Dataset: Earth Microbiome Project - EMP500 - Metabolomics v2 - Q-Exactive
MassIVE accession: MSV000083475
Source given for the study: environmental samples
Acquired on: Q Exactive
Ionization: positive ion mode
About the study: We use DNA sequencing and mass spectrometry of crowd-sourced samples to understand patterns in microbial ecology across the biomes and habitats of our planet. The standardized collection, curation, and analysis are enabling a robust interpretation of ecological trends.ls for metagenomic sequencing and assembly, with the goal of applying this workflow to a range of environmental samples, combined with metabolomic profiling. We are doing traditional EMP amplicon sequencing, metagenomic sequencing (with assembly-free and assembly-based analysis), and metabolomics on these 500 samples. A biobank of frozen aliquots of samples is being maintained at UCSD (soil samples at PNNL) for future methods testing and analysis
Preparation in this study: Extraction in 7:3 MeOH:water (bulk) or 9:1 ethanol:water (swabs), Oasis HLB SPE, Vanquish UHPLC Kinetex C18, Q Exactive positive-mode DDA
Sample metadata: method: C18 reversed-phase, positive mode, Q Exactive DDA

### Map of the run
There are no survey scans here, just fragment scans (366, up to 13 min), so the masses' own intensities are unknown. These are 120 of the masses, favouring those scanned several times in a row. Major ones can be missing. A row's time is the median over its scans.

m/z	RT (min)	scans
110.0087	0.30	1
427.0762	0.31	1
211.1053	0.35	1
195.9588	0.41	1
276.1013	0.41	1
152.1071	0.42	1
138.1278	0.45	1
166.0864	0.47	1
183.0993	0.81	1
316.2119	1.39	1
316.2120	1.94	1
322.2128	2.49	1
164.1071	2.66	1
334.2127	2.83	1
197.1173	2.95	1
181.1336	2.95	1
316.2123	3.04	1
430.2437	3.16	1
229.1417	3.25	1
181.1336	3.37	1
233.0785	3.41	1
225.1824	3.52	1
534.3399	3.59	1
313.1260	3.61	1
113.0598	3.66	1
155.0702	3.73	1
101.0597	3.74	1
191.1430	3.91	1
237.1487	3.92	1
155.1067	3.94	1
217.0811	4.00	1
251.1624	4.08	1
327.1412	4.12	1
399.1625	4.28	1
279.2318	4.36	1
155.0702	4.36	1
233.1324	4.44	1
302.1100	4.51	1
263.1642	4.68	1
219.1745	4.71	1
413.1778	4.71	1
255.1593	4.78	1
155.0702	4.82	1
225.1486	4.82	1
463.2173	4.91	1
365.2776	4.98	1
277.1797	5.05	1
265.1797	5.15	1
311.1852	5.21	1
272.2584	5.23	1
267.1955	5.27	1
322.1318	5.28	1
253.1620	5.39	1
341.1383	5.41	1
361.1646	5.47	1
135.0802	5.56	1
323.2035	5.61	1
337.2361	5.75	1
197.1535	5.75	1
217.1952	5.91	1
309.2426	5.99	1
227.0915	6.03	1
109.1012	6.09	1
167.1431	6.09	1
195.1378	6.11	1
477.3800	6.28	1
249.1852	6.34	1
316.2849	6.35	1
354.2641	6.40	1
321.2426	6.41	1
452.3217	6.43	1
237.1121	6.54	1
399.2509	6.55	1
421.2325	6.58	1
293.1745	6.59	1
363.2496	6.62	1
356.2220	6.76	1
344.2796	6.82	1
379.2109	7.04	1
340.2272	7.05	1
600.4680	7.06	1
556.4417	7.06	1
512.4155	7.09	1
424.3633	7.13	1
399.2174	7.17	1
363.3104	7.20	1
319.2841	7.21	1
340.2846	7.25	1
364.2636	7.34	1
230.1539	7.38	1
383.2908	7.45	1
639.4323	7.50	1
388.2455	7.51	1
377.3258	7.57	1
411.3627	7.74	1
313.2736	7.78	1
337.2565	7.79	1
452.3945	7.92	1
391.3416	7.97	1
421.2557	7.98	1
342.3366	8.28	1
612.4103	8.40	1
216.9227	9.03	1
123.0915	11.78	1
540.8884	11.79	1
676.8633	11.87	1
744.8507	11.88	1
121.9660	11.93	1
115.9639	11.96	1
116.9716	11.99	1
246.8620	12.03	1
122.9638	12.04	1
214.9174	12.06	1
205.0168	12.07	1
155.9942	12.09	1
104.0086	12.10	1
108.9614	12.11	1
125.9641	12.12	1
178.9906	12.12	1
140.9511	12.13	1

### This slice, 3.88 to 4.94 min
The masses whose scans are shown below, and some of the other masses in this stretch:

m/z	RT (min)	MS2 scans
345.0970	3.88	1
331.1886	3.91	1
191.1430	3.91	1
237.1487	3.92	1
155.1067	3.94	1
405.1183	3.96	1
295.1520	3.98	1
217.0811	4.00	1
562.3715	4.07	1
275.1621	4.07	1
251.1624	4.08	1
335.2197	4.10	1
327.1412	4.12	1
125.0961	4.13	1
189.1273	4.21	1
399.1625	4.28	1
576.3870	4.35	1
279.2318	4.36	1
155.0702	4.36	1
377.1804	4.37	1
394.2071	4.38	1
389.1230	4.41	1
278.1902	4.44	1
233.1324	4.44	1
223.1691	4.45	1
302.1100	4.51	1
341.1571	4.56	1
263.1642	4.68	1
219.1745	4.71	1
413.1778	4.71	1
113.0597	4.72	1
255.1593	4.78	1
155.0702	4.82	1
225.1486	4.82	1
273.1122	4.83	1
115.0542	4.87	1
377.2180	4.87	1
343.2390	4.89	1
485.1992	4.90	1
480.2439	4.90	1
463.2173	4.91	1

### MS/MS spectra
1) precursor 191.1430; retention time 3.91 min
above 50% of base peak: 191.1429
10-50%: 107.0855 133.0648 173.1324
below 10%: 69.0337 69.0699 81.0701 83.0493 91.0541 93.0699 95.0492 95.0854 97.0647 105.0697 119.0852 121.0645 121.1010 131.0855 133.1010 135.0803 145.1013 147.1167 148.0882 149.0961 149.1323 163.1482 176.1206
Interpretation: Composition C13H19O+; not identified further.
Peaks: 69.0337 C4H5O+; 69.0699 C5H9+; 81.0701 C6H9+; 83.0493 C5H7O+; 91.0541 C7H7+; 93.0699 C7H9+ loss of C6H10O; 95.0492 C6H7O+ loss of C7H12; 95.0854 C7H11+ loss of C6H8O; 97.0647 C6H9O+ loss of C7H10; 105.0697 C8H9+ loss of C5H10O; 107.0855 C8H11+ loss of C5H8O; 119.0852 C9H11+ loss of C4H8O; 121.0645 C8H9O+ loss of C5H10; 121.1010 C9H13+ loss of C4H6O; 131.0855 C10H11+ loss of C3H8O; 133.0648 C9H9O+ loss of C4H10; 133.1010 C10H13+ loss of C3H6O; 135.0803 C9H11O+ loss of C4H8; 145.1013 C11H13+ loss of C2H6O; 147.1167 C11H15+ loss of C2H4O; 148.0882 C10H12O+•; 149.0961 C10H13O+ loss of C3H6; 149.1323 C11H17+ loss of C2H2O; 163.1482 C12H19+ loss of CO; 173.1324 C13H17+ loss of H2O; 191.1429 C13H19O+ (precursor)

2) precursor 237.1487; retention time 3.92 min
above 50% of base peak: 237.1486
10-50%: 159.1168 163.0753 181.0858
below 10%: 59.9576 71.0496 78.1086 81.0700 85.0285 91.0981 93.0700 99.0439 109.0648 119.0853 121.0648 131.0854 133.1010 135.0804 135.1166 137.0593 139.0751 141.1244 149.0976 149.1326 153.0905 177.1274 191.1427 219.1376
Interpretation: Composition C14H21O3+; not identified further.
Peaks: 71.0496 C4H7O+; 81.0700 C6H9+; 85.0285 C4H5O2+; 93.0700 C7H9+; 99.0439 C5H7O2+; 109.0648 C7H9O+; 119.0853 C9H11+; 121.0648 C8H9O+; 131.0854 C10H11+; 133.1010 C10H13+; 135.0804 C9H11O+; 135.1166 C10H15+; 137.0593 C8H9O2+; 139.0751 C8H11O2+ loss of C6H10O; 149.1326 C11H17+ loss of C3H4O3; 153.0905 C9H13O2+ loss of C5H8O; 159.1168 C12H15+ loss of C2H6O3; 163.0753 C10H11O2+ loss of C4H10O; 177.1274 C12H17O+ loss of C2H4O2; 181.0858 C10H13O3+ loss of C4H8; 191.1427 C13H19O+ loss of CH2O2; 219.1376 C14H19O2+ loss of H2O; 237.1486 C14H21O3+ (precursor)

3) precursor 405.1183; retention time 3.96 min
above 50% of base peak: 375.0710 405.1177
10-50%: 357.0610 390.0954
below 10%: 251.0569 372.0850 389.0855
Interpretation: Likely formula C20H20O9 ([M+H]+, ion C20H21O9+).
Peaks: 357.0610 C18H13O8+; 375.0710 C18H15O9+ loss of C2H6; 390.0954 C19H18O9+•; 405.1177 C20H21O9+ (precursor)

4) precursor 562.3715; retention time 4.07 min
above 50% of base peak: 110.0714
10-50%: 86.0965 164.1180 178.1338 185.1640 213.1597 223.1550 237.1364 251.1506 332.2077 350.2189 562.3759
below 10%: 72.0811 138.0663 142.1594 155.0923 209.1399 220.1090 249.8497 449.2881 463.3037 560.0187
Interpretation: Likely formula C28H47N7O5 ([M+H]+, ion C28H48N7O5+).
Peaks: 72.0811 C4H10N+; 86.0965 C5H12N+; 110.0714 C5H8N3+; 138.0663 C6H8N3O+; 142.1594 C9H20N+; 155.0923 C6H11N4O+; 164.1180 C9H14N3+; 178.1338 C10H16N3+; 185.1640 C10H21N2O+; 209.1399 C10H17N4O+; 213.1597 C11H21N2O2+; 223.1550 C11H19N4O+; 237.1364 C13H19NO3+•; 251.1506 C12H19N4O2+; 332.2077 C17H26N5O2+; 350.2189 C17H28N5O3+; 449.2881 C22H37N6O4+; 463.3037 C23H39N6O4+ loss of C5H9NO; 562.3759 C28H48N7O5+ (precursor)

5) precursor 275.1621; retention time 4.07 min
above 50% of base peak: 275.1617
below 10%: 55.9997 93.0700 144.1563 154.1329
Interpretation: Best ion formula, uncertain: C15H24NaO3+. This scan alone may not settle the call.

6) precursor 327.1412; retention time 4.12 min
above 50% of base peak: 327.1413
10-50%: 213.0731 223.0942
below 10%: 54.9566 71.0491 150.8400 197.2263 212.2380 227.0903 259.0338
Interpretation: Likely formula C14H24O7 ([M+Na]+, ion C14H24NaO7+).
Peaks: 71.0491 C4H7O+; 213.0731 C8H14NaO5+; 223.0942 C10H16NaO4+; 327.1413 C14H24NaO7+ (precursor)
Possible structures for C14H24O7 [M+Na]+ (probability): 0.23 CCOC(=O)CC(C)OC(=O)CC(C)OC(=O)CC(C)O; 0.03 6-[4-(4-hydroxybutanoyloxy)butanoyloxy]hexanoic acid, O=C(O)CCCCCOC(=O)CCCOC(=O)CCCO; 0.74 other

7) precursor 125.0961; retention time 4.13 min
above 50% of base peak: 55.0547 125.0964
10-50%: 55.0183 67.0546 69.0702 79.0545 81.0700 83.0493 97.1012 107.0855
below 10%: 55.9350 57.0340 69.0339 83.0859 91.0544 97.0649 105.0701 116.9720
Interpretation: Composition C8H13O+; not identified further.
Peaks: 55.0183 C3H3O+ loss of C5H10; 55.0547 C4H7+ loss of C4H6O; 57.0340 C3H5O+ loss of C5H8; 67.0546 C5H7+ loss of C3H6O; 69.0339 C4H5O+ loss of C4H8; 69.0702 C5H9+ loss of C3H4O; 79.0545 C6H7+ loss of C2H6O; 81.0700 C6H9+ loss of C2H4O; 83.0493 C5H7O+ loss of C3H6; 83.0859 C6H11+ loss of C2H2O; 91.0544 C7H7+; 97.0649 C6H9O+ loss of C2H4; 97.1012 C7H13+ loss of CO; 107.0855 C8H11+ loss of H2O; 125.0964 C8H13O+ (precursor)

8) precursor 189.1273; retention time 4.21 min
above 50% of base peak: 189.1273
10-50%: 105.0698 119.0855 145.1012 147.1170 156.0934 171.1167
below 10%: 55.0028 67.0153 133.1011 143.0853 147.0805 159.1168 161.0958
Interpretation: Composition C13H17O+; not identified further.
Peaks: 105.0698 C8H9+ loss of C5H8O; 119.0855 C9H11+ loss of C4H6O; 133.1011 C10H13+ loss of C3H4O; 143.0853 C11H11+ loss of C2H6O; 145.1012 C11H13+ loss of C2H4O; 147.0805 C10H11O+ loss of C3H6; 147.1170 C11H15+ loss of C2H2O; 156.0934 C12H12+•; 159.1168 C12H15+ loss of CH2O; 161.0958 C11H13O+ loss of C2H4; 171.1167 C13H15+ loss of H2O; 189.1273 C13H17O+ (precursor)

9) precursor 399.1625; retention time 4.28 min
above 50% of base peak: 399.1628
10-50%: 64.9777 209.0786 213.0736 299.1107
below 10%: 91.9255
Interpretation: Likely formula C17H28O9 ([M+Na]+, ion C17H28NaO9+).
Peaks: 209.0786 C9H14NaO4+; 213.0736 C8H14NaO5+; 299.1107 C12H20NaO7+; 399.1628 C17H28NaO9+ (precursor)

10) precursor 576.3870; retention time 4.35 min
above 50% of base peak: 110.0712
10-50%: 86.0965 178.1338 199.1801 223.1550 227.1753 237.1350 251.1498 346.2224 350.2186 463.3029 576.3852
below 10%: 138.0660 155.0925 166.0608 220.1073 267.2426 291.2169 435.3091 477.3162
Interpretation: Small ions: 166.0608 C7H8N3O2+, 155.0925 C6H11N4O+, 110.0712 C5H8N3+, 86.0965 C5H12N+.

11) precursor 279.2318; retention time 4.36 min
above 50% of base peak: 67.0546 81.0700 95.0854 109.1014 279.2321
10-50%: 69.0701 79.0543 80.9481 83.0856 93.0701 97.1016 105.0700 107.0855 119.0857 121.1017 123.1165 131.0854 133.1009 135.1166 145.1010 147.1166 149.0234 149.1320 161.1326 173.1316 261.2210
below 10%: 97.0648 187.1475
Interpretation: Composition C18H31O2+; not identified further.
Peaks: 67.0546 C5H7+; 69.0701 C5H9+; 79.0543 C6H7+; 81.0700 C6H9+; 83.0856 C6H11+; 93.0701 C7H9+; 95.0854 C7H11+; 97.0648 C6H9O+; 97.1016 C7H13+; 105.0700 C8H9+; 107.0855 C8H11+; 109.1014 C8H13+; 119.0857 C9H11+; 121.1017 C9H13+; 123.1165 C9H15+; 131.0854 C10H11+; 133.1009 C10H13+; 135.1166 C10H15+; 145.1010 C11H13+; 147.1166 C11H15+; 149.1320 C11H17+; 161.1326 C12H17+; 261.2210 C18H29O+ loss of H2O; 279.2321 C18H31O2+ (precursor)

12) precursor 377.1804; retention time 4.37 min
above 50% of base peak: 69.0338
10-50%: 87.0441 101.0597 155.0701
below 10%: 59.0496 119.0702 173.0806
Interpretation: Composition C17H29O9+; not identified further.
Peaks: 59.0496 C3H7O+; 69.0338 C4H5O+; 87.0441 C4H7O2+; 101.0597 C5H9O2+; 119.0702 C5H11O3+; 155.0701 C8H11O3+; 173.0806 C8H13O4+

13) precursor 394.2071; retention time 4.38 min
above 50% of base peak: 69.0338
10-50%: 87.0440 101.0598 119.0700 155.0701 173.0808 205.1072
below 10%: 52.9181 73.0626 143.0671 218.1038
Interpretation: Likely formula C17H28O9 ([M+NH4]+, ion C17H32NO9+).
Peaks: 69.0338 C4H5O+; 87.0440 C4H7O2+; 101.0598 C5H9O2+; 119.0700 C5H11O3+; 155.0701 C8H11O3+; 173.0808 C8H13O4+; 205.1072 C9H17O5+
Possible structures for C17H28O9 [M+NH4]+ (probability): 0.18 COC(=O)CC(C)OC(=O)CC(C)OC(=O)CC(C)OC(=O)CC(C)O (in silico); 0.82 other

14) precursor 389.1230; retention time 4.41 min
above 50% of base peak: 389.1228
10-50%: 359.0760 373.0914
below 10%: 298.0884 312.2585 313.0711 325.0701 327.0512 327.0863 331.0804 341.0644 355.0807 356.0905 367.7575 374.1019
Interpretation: Artemetin, COc1ccc(-c2oc3cc(OC)c(OC)c(O)c3c(=O)c2OC)cc1OC or a close isomer (C20H20O8, [M+H]+).
Peaks: 313.0711 C17H13O6+ loss of C3H8O2; 325.0701 C18H13O6+; 327.0863 C18H15O6+ loss of C2H6O2; 331.0804 C17H15O7+ loss of C3H6O; 355.0807 C19H15O7+; 359.0760 C18H15O8+ loss of C2H6; 373.0914 C19H17O8+ loss of CH4; 389.1228 C20H21O8+ (precursor)
Possible structures for C20H20O8 [M+H]+ (probability): 0.12 Artemetin, COc1ccc(-c2oc3cc(OC)c(OC)c(O)c3c(=O)c2OC)cc1OC; 0.88 other

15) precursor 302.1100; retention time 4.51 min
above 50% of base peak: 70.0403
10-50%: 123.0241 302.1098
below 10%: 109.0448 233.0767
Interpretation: flutriafol, OC(Cn1cncn1)(c1ccc(F)cc1)c1ccccc1F; C16H13F2N3O, [M+H]+. No standard was run.
Peaks: 109.0448 C7H6F+ fluorobenzyl; 123.0241 C7H4FO+; 233.0767 C14H11F2O+ loss of C2H3N3; 302.1098 C16H14F2N3O+ (precursor)
Possible structures for C16H13F2N3O [M+H]+ (probability): 1.00 flutriafol, OC(Cn1cncn1)(c1ccc(F)cc1)c1ccccc1F; 0.00 other

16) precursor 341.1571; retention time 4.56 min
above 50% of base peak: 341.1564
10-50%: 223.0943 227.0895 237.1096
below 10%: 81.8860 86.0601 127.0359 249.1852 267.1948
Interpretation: Composition C15H26NaO7+; not identified further.
Peaks: 127.0359 C4H8NaO3+; 223.0943 C10H16NaO4+; 227.0895 C9H16NaO5+; 237.1096 C11H18NaO4+; 341.1564 C15H26NaO7+ (precursor)

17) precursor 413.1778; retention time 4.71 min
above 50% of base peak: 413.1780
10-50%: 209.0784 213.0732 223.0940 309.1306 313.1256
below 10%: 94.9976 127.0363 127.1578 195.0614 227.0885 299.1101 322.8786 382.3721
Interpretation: Likely formula C18H30O9 ([M+Na]+, ion C18H30NaO9+).
Peaks: 127.0363 C4H8NaO3+; 209.0784 C9H14NaO4+; 213.0732 C8H14NaO5+; 223.0940 C10H16NaO4+; 227.0885 C9H16NaO5+; 299.1101 C12H20NaO7+; 309.1306 C14H22NaO6+; 313.1256 C13H22NaO7+; 413.1780 C18H30NaO9+ (precursor)
Possible structures for C18H30O9 [M+Na]+ (probability): 0.19 CCOC(=O)CC(C)OC(=O)CC(C)OC(=O)CC(C)OC(=O)CC(C)O (in silico); 0.81 other

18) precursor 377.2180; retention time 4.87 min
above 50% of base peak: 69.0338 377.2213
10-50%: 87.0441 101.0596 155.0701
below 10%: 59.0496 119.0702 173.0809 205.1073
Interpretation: Small ions: 173.0809 C8H13O4+, 155.0701 C8H11O3+, 119.0702 C5H11O3+, 101.0596 C5H9O2+, 87.0441 C4H7O2+, 69.0338 C4H5O+, 59.0496 C3H7O+. Tentative formulas, best first: C19H29N4O4+ 0.41; C18H33O8+ 0.28; C19H37O3S2+ 0.11.

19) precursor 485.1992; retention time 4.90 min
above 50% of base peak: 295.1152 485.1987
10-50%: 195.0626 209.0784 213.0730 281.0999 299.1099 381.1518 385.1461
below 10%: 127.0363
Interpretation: Likely formula C21H34O11 ([M+Na]+, ion C21H34NaO11+). Likely class: Carboxylic acids and derivatives.
Peaks: 127.0363 C4H8NaO3+; 195.0626 C8H12NaO4+; 209.0784 C9H14NaO4+; 213.0730 C8H14NaO5+; 281.0999 C12H18NaO6+; 295.1152 C13H20NaO6+; 299.1099 C12H20NaO7+; 381.1518 C17H26NaO8+; 385.1461 C16H26NaO9+; 485.1987 C21H34NaO11+ (precursor)
Possible structures for C21H34O11 [M+Na]+ (probability): 0.23 COC(=O)CC(C)OC(=O)CC(C)OC(=O)CC(C)OC(=O)CC(C)OC(=O)CC(C)O (in silico); 0.77 other

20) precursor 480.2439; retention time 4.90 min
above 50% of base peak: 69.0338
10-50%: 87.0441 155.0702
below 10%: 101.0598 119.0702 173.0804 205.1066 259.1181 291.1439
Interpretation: Elutes with scan 19, and the two masses fit one molecule, C21H34O11, as [M+Na]+ there and [M+NH4]+ here. So this ion is probably C21H38NO11+.
Peaks: 69.0338 C4H5O+; 87.0441 C4H7O2+; 101.0598 C5H9O2+; 119.0702 C5H11O3+; 155.0702 C8H11O3+; 173.0804 C8H13O4+; 205.1066 C9H17O5+; 259.1181 C12H19O6+; 291.1439 C13H23O7+
Possible structures for C21H34O11 [M+NH4]+ (probability): 0.20 COC(=O)CC(C)OC(=O)CC(C)OC(=O)CC(C)OC(=O)CC(C)OC(=O)CC(C)O (in silico); 0.80 other

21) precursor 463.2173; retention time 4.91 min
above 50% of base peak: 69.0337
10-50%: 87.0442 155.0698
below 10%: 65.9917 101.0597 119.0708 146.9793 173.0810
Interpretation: Comes out with scan 19, and the two masses fit one molecule, C21H34O11, as [M+Na]+ there and [M+H]+ here. That would make the ion C21H35O11+.
Peaks: 69.0337 C4H5O+; 87.0442 C4H7O2+; 101.0597 C5H9O2+; 119.0708 C5H11O3+; 155.0698 C8H11O3+; 173.0810 C8H13O4+

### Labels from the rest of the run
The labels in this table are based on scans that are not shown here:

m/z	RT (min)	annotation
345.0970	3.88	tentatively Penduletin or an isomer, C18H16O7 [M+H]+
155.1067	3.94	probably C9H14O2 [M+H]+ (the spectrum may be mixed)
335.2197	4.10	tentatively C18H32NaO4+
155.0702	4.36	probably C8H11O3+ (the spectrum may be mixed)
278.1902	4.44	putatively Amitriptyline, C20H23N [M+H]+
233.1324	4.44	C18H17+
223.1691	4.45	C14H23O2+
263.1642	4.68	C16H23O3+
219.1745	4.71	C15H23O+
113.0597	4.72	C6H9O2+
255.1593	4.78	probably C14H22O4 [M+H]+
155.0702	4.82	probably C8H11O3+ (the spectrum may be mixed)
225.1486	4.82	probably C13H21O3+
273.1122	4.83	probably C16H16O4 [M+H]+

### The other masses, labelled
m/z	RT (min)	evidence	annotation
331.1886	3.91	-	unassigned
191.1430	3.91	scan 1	C13H19O+
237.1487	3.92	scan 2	C14H21O3+
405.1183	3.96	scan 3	probably C20H20O9 [M+H]+
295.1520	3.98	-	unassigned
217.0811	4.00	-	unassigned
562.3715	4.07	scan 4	probably C28H47N7O5 [M+H]+
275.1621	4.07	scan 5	tentatively C15H24NaO3+
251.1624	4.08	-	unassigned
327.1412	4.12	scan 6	probably C14H24O7 [M+Na]+
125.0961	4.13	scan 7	C8H13O+
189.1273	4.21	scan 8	C13H17O+
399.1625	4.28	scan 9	probably C17H28O9 [M+Na]+
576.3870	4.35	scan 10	unassigned
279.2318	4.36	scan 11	C18H31O2+
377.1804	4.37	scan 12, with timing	probably [M+H]+ of the molecule that gives 394.2071 (C17H28O9)
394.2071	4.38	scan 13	probably C17H28O9 [M+NH4]+
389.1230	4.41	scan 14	Artemetin or an isomer, C20H20O8 [M+H]+
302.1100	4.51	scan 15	flutriafol, C16H13F2N3O [M+H]+
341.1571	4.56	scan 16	C15H26NaO7+
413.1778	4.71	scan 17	probably C18H30O9 [M+Na]+
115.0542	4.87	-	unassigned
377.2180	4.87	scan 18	unassigned
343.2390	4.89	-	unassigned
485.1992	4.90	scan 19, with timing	probably [M+Na]+ of the molecule that gives 480.2439 (C21H34O11)
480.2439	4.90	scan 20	probably C21H34O11 [M+NH4]+
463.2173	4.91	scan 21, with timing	probably [M+H]+ of the molecule that gives 480.2439 (C21H34O11)

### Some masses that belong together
- At 4.38 min, 2 masses probably come from one molecule, C17H28O9: 394.2071 [M+NH4]+ and 377.1804 [M+H]+.
- At 4.90 min, 3 masses probably come from one molecule, C21H34O11: 480.2439 [M+NH4]+, 463.2173 [M+H]+ and 485.1992 [M+Na]+.